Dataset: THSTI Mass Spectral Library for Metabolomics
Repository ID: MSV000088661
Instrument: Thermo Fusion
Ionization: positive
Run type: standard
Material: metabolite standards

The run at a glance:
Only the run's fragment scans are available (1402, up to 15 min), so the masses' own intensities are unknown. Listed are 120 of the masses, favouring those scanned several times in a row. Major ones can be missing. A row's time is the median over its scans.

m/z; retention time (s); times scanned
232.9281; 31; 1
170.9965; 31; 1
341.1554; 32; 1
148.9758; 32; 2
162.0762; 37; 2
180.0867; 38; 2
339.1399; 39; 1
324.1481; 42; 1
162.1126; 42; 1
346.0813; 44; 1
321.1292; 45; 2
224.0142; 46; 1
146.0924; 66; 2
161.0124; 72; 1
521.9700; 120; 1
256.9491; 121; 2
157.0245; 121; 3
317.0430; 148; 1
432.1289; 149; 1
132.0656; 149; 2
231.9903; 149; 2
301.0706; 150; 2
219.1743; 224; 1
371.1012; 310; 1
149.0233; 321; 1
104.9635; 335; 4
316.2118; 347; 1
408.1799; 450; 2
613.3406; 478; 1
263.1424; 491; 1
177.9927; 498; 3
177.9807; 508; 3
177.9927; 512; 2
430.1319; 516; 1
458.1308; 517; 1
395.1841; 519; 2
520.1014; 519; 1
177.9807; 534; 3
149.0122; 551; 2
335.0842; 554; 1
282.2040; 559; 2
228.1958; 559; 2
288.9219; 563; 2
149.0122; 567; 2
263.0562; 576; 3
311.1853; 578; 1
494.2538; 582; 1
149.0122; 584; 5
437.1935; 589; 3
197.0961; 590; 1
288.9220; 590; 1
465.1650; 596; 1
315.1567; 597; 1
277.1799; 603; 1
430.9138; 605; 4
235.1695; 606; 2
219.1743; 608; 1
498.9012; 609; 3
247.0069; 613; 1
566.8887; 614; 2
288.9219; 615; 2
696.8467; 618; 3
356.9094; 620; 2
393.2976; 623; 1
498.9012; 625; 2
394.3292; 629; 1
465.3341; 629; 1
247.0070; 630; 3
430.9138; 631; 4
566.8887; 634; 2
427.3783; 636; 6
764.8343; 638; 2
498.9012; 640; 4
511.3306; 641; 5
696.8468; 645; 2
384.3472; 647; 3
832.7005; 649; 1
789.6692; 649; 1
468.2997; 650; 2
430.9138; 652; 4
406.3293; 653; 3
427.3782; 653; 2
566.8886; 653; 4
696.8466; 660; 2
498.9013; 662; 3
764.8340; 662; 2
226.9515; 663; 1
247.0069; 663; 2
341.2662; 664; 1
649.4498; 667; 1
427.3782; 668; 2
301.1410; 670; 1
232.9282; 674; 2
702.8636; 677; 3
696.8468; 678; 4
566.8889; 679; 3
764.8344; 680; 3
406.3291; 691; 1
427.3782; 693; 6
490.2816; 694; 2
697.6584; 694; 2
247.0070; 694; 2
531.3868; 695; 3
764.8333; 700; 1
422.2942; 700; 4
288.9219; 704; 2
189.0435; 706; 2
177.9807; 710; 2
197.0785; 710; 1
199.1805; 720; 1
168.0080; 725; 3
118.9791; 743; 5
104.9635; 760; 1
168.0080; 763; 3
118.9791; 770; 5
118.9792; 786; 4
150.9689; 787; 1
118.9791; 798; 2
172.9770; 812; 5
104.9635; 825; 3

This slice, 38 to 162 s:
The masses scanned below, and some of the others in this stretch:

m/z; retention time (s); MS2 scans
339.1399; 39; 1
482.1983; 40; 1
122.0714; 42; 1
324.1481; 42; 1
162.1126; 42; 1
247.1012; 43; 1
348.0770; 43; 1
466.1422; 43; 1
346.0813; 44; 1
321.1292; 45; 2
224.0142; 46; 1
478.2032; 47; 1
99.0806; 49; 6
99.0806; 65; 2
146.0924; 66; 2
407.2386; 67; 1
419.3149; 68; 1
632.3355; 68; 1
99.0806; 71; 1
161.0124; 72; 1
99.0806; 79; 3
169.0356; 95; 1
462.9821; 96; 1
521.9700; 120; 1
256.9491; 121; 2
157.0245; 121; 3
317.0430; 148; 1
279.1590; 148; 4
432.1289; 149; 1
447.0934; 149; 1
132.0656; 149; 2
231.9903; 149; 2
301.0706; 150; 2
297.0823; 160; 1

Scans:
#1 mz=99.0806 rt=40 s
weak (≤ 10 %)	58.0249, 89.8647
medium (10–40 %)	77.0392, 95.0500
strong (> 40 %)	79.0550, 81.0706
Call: Ion C6H11O+, likely [M+H]+ of C6H10O; structure open.

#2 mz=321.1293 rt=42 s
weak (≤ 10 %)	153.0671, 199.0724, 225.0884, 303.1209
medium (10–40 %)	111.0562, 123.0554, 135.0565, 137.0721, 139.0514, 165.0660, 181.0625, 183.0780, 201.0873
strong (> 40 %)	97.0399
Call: Ion C12H21N2O8+, likely [M+H]+ of C12H20N2O8; structure open. (p = 0.96).
Ranked candidates for C12H20N2O8 [M+H]+: Fructosazine, OCC(O)C(O)C(O)c1cnc(C(O)C(O)C(O)CO)cn1 (43%) | OCC(O)C(O)C(O)c1cncc(C(O)C(O)C(O)CO)n1 (14%) | OCC(O)C(O)C(O)c1nccnc1C(O)C(O)C(O)CO (3%) | other (40%)
Peak formulas, by exact mass: 97.0399 = C4H5N2O+ | 111.0562 = C5H7N2O+ | 123.0554 = C6H7N2O+ loss of C6H14O7 | 135.0565 = C7H7N2O+ | 137.0721 = C7H9N2O+ loss of C5H12O7 | 139.0514 = C6H7N2O2+ loss of C6H14O6 | 165.0660 = C8H9N2O2+ | 199.0724 = C8H11N2O4+ loss of C4H10O4 | 201.0873 = C8H13N2O4+ loss of C4H8O4 | 225.0884 = C10H13N2O4+

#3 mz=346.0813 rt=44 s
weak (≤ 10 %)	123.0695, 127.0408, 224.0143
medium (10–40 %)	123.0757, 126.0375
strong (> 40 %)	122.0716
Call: No confident match or formula.

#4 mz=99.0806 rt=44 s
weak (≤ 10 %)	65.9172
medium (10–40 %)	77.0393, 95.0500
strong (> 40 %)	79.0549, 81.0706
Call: Ion C6H11O+, likely [M+H]+ of C6H10O; structure open.

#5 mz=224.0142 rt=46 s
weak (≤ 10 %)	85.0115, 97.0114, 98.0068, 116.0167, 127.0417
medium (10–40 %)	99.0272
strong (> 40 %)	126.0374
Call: Likely 4-methyl-5-hydroxyethylthiazole phosphate, Cc1ncsc1CCOP(=O)(O)O (C6H10NO4PS, [M+H]+). (p = 0.79).
Ranked candidates for C6H10NO4PS [M+H]+: 4-methyl-5-hydroxyethylthiazole phosphate, Cc1ncsc1CCOP(=O)(O)O (79%) | other (21%)
Peak formulas, by exact mass: 85.0115 = C4H5S+ loss of C2H6NO4P | 98.0068 = C4H4NS+ (piece *c1scnc1C) | 99.0272 = C5H7S+ loss of CH4NO4P | 126.0374 = C6H8NS+ (piece *CCc1scnc1C)

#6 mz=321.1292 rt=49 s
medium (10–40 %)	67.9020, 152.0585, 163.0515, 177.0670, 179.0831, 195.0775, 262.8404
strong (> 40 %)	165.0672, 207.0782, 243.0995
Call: Composition C12H21N2O8+; not identified further. A better scan would help confirm this.

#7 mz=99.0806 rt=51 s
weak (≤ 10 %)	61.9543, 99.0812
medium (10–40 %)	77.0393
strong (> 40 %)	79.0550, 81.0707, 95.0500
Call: Ion C6H11O+, likely [M+H]+ of C6H10O; structure open.

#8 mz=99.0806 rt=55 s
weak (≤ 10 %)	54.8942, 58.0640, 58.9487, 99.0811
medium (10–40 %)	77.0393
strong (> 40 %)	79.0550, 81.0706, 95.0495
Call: Ion C6H11O+, likely [M+H]+ of C6H10O; structure open.

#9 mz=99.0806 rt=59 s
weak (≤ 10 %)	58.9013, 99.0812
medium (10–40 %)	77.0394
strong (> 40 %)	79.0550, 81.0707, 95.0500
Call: Ion C6H11O+, likely [M+H]+ of C6H10O; structure open.

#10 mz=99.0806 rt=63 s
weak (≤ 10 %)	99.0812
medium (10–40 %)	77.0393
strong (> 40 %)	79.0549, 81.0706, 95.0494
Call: Ion C6H11O+, likely [M+H]+ of C6H10O; structure open.

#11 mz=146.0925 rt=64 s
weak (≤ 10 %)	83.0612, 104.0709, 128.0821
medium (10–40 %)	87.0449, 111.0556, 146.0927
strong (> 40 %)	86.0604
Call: Neutral formula C5H11N3O2 ([M+H]+); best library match 4-guanidinobutanoic acid, SMILES N=C(N)NCCCC(=O)O. Stereochemistry is not determined. (Organic acids and derivatives > Carboxylic acids and derivatives).
Peak formulas, by exact mass: 83.0612 = C4H7N2+ loss of CH5NO2 | 86.0604 = C4H8NO+ loss of CH4N2O | 87.0449 = C4H7O2+ (piece *CCCC(=O)O) | 104.0709 = C4H10NO2+ loss of CH2N2 | 111.0556 = C5H7N2O+ loss of H2O + NH3 | 128.0821 = C5H10N3O+ loss of H2O | 146.0927 = C5H12N3O2+ (precursor)

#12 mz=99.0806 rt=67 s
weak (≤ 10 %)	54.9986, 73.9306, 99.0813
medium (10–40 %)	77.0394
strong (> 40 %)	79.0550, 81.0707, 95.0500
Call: Ion C6H11O+, likely [M+H]+ of C6H10O; structure open.

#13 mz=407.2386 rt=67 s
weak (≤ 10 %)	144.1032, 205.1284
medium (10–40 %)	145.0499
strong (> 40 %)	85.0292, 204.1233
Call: Composition C18H35N2O8+; not identified further. (p = 0.98).
Peak formulas, by exact mass: 85.0292 = C4H5O2+ | 144.1032 = C7H14NO2+ | 145.0499 = C6H9O4+ | 204.1233 = C9H18NO4+

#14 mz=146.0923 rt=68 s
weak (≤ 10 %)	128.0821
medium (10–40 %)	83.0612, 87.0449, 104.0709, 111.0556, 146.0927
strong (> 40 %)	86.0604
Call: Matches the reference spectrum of 4-guanidinobutanoic acid. Formula C5H11N3O2, ion [M+H]+, structure N=C(N)NCCCC(=O)O. Regioisomers cannot be ruled out by MS2.
Peak formulas, by exact mass: 83.0612 = C4H7N2+ loss of CH5NO2 | 86.0604 = C4H8NO+ loss of CH4N2O | 87.0449 = C4H7O2+ (piece *CCCC(=O)O) | 104.0709 = C4H10NO2+ loss of CH2N2 | 111.0556 = C5H7N2O+ loss of H2O + NH3 | 128.0821 = C5H10N3O+ loss of H2O | 146.0927 = C5H12N3O2+ (precursor)

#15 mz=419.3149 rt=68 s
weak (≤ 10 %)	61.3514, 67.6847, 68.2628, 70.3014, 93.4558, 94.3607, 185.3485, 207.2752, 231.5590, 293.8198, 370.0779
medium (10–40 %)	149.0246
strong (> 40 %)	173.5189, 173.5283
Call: Tentative composition C26H43O4+. Some main peaks are unassigned, so the spectrum may be mixed.

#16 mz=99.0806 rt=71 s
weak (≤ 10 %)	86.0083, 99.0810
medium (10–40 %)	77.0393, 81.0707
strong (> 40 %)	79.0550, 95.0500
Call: Ion C6H11O+, likely [M+H]+ of C6H10O; structure open.

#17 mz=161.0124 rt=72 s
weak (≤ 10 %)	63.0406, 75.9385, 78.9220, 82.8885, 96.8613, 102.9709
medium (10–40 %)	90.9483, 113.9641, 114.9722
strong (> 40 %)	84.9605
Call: Likely inorganic or metal-containing ion. (p = 0.80)

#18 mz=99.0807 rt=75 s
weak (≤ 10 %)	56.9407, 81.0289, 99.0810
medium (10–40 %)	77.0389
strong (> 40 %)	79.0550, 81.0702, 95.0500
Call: Ion C6H11O+, likely [M+H]+ of C6H10O; structure open.

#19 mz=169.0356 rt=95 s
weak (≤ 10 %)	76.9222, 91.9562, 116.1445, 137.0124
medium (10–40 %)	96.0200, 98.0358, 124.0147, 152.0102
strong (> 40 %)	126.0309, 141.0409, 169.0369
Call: Neutral formula C5H4N4O3 ([M+H]+); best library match Uric acid, SMILES O=c1[nH]c(=O)c2[nH]c(=O)[nH]c2[nH]1. Regioisomers cannot be ruled out by MS2.
Peak formulas, by exact mass: 96.0200 = C3H2N3O+ loss of C2H3NO2 | 98.0358 = C3H4N3O+ loss of C2HNO2 | 124.0147 = C4H2N3O2+ loss of CH3NO | 126.0309 = C4H4N3O2+ loss of HNCO | 141.0409 = C4H5N4O2+ loss of CO | 169.0369 = C5H5N4O3+ (precursor)

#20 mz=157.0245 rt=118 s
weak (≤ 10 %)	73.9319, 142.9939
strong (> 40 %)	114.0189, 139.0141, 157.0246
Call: Ion C5H5N2O4+, likely [M+H]+ of C5H4N2O4; structure open. (p = 0.97).
Ranked candidates for C5H4N2O4 [M+H]+: Orotic acid, O=C(O)c1cc(O)nc(O)n1 (15%) | 2,4-dihydroxypyrimidine-5-carboxylic acid, O=C(O)c1c[nH]c(=O)[nH]c1=O (5%) | other (80%)
Peak formulas, by exact mass: 114.0189 = C4H4NO3+ loss of HNCO | 139.0141 = C5H3N2O3+ loss of H2O | 157.0246 = C5H5N2O4+ (precursor)

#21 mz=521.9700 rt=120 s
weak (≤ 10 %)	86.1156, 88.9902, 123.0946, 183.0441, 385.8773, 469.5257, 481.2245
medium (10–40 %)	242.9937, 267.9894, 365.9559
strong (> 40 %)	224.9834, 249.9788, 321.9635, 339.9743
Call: Likely inorganic or metal-containing ion. (p = 0.65)

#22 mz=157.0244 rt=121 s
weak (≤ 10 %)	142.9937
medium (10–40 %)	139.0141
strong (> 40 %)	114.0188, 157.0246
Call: Ion C5H5N2O4+, likely [M+H]+ of C5H4N2O4; structure open. (p = 0.97).
Ranked candidates for C5H4N2O4 [M+H]+: Orotic acid, O=C(O)c1cc(O)nc(O)n1 (15%) | 2,4-dihydroxypyrimidine-5-carboxylic acid, O=C(O)c1c[nH]c(=O)[nH]c1=O (5%) | other (80%)
Peak formulas, by exact mass: 114.0188 = C4H4NO3+ loss of HNCO | 139.0141 = C5H3N2O3+ loss of H2O | 157.0246 = C5H5N2O4+ (precursor)

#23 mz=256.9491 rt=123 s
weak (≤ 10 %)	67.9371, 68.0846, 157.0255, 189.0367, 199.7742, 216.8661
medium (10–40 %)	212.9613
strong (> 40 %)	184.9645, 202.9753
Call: Likely inorganic or metal-containing ion. (p = 0.80)

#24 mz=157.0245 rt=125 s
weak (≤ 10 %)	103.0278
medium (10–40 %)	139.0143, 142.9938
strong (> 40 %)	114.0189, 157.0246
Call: Ion C5H5N2O4+, likely [M+H]+ of C5H4N2O4; structure open. (p = 0.97).
Ranked candidates for C5H4N2O4 [M+H]+: Orotic acid, O=C(O)c1cc(O)nc(O)n1 (15%) | 2,4-dihydroxypyrimidine-5-carboxylic acid, O=C(O)c1c[nH]c(=O)[nH]c1=O (5%) | other (80%)
Peak formulas, by exact mass: 114.0189 = C4H4NO3+ loss of HNCO | 139.0143 = C5H3N2O3+ loss of H2O | 157.0246 = C5H5N2O4+ (precursor)

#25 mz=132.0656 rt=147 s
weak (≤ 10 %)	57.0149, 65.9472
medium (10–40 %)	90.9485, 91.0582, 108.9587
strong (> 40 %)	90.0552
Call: Ion C5H10NO3+, likely [M+H]+ of C5H9NO3; structure open. (p = 0.83). Likely class: Carboxylic acids and derivatives.
Ranked candidates for C5H9NO3 [M+H]+: N-acetylalanine, CC(=O)NC(C)C(=O)O (33%) | N-Acetyl-beta-alanine, CC(=O)NCCC(=O)O (6%) | other (61%)
Peak formulas, by exact mass: 90.0552 = C3H8NO2+ loss of C2H2O

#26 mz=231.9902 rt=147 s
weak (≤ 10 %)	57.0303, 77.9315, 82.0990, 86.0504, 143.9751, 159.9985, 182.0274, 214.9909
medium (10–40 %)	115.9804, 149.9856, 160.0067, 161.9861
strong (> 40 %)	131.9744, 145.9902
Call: Likely inorganic or metal-containing ion. (p = 0.80)

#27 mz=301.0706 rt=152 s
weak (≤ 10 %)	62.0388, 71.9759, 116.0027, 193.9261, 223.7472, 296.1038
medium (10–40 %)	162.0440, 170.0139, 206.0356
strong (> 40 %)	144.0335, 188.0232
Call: Likely calcium adduct ion: CaC10H17N2O6+. (p = 0.64)

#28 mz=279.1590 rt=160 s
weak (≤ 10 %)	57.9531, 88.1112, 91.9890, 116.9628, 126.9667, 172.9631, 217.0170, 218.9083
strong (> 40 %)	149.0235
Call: Ion C16H23O4+, likely [M+H]+ of C16H22O4; structure open. (p = 0.95).
Peak formulas, by exact mass: 149.0235 = C8H5O3+ loss of C8H18O

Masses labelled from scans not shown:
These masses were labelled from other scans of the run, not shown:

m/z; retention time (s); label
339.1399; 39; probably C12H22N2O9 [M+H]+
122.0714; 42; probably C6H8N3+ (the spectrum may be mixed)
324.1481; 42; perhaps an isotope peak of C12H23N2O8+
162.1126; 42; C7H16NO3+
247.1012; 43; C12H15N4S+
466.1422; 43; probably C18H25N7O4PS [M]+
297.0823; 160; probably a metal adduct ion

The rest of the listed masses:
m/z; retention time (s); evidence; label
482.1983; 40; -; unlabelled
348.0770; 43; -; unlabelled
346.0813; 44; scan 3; unlabelled
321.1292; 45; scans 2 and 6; probably C12H20N2O8 [M+H]+
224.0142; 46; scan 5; likely 4-methyl-5-hydroxyethylthiazole phosphate, C6H10NO4PS [M+H]+
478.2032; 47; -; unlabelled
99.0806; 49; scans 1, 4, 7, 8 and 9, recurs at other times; probably C6H10O [M+H]+ (perhaps background, or a peak's tail)
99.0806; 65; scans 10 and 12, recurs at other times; probably C6H10O [M+H]+ (perhaps background, or a peak's tail)
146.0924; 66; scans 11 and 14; putatively 4-guanidinobutanoic acid, C5H11N3O2 [M+H]+
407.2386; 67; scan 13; C18H35N2O8+
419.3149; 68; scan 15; tentatively C26H43O4+ (the spectrum may be mixed)
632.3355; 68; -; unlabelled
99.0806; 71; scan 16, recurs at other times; probably C6H10O [M+H]+ (perhaps background, or a peak's tail)
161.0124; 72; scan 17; probably an inorganic or metal-containing ion
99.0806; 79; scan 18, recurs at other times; probably C6H10O [M+H]+ (perhaps background, or a peak's tail)
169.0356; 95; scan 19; putatively Uric acid, C5H4N4O3 [M+H]+
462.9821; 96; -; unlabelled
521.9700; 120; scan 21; probably an inorganic or metal-containing ion
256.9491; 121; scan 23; probably an inorganic or metal-containing ion
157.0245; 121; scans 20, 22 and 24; probably C5H4N2O4 [M+H]+
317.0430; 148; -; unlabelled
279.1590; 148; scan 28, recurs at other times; probably C16H22O4 [M+H]+ (perhaps background, or a peak's tail)
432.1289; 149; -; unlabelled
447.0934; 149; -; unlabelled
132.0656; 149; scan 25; probably C5H9NO3 [M+H]+
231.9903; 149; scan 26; probably an inorganic or metal-containing ion
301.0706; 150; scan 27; probably a calcium adduct ion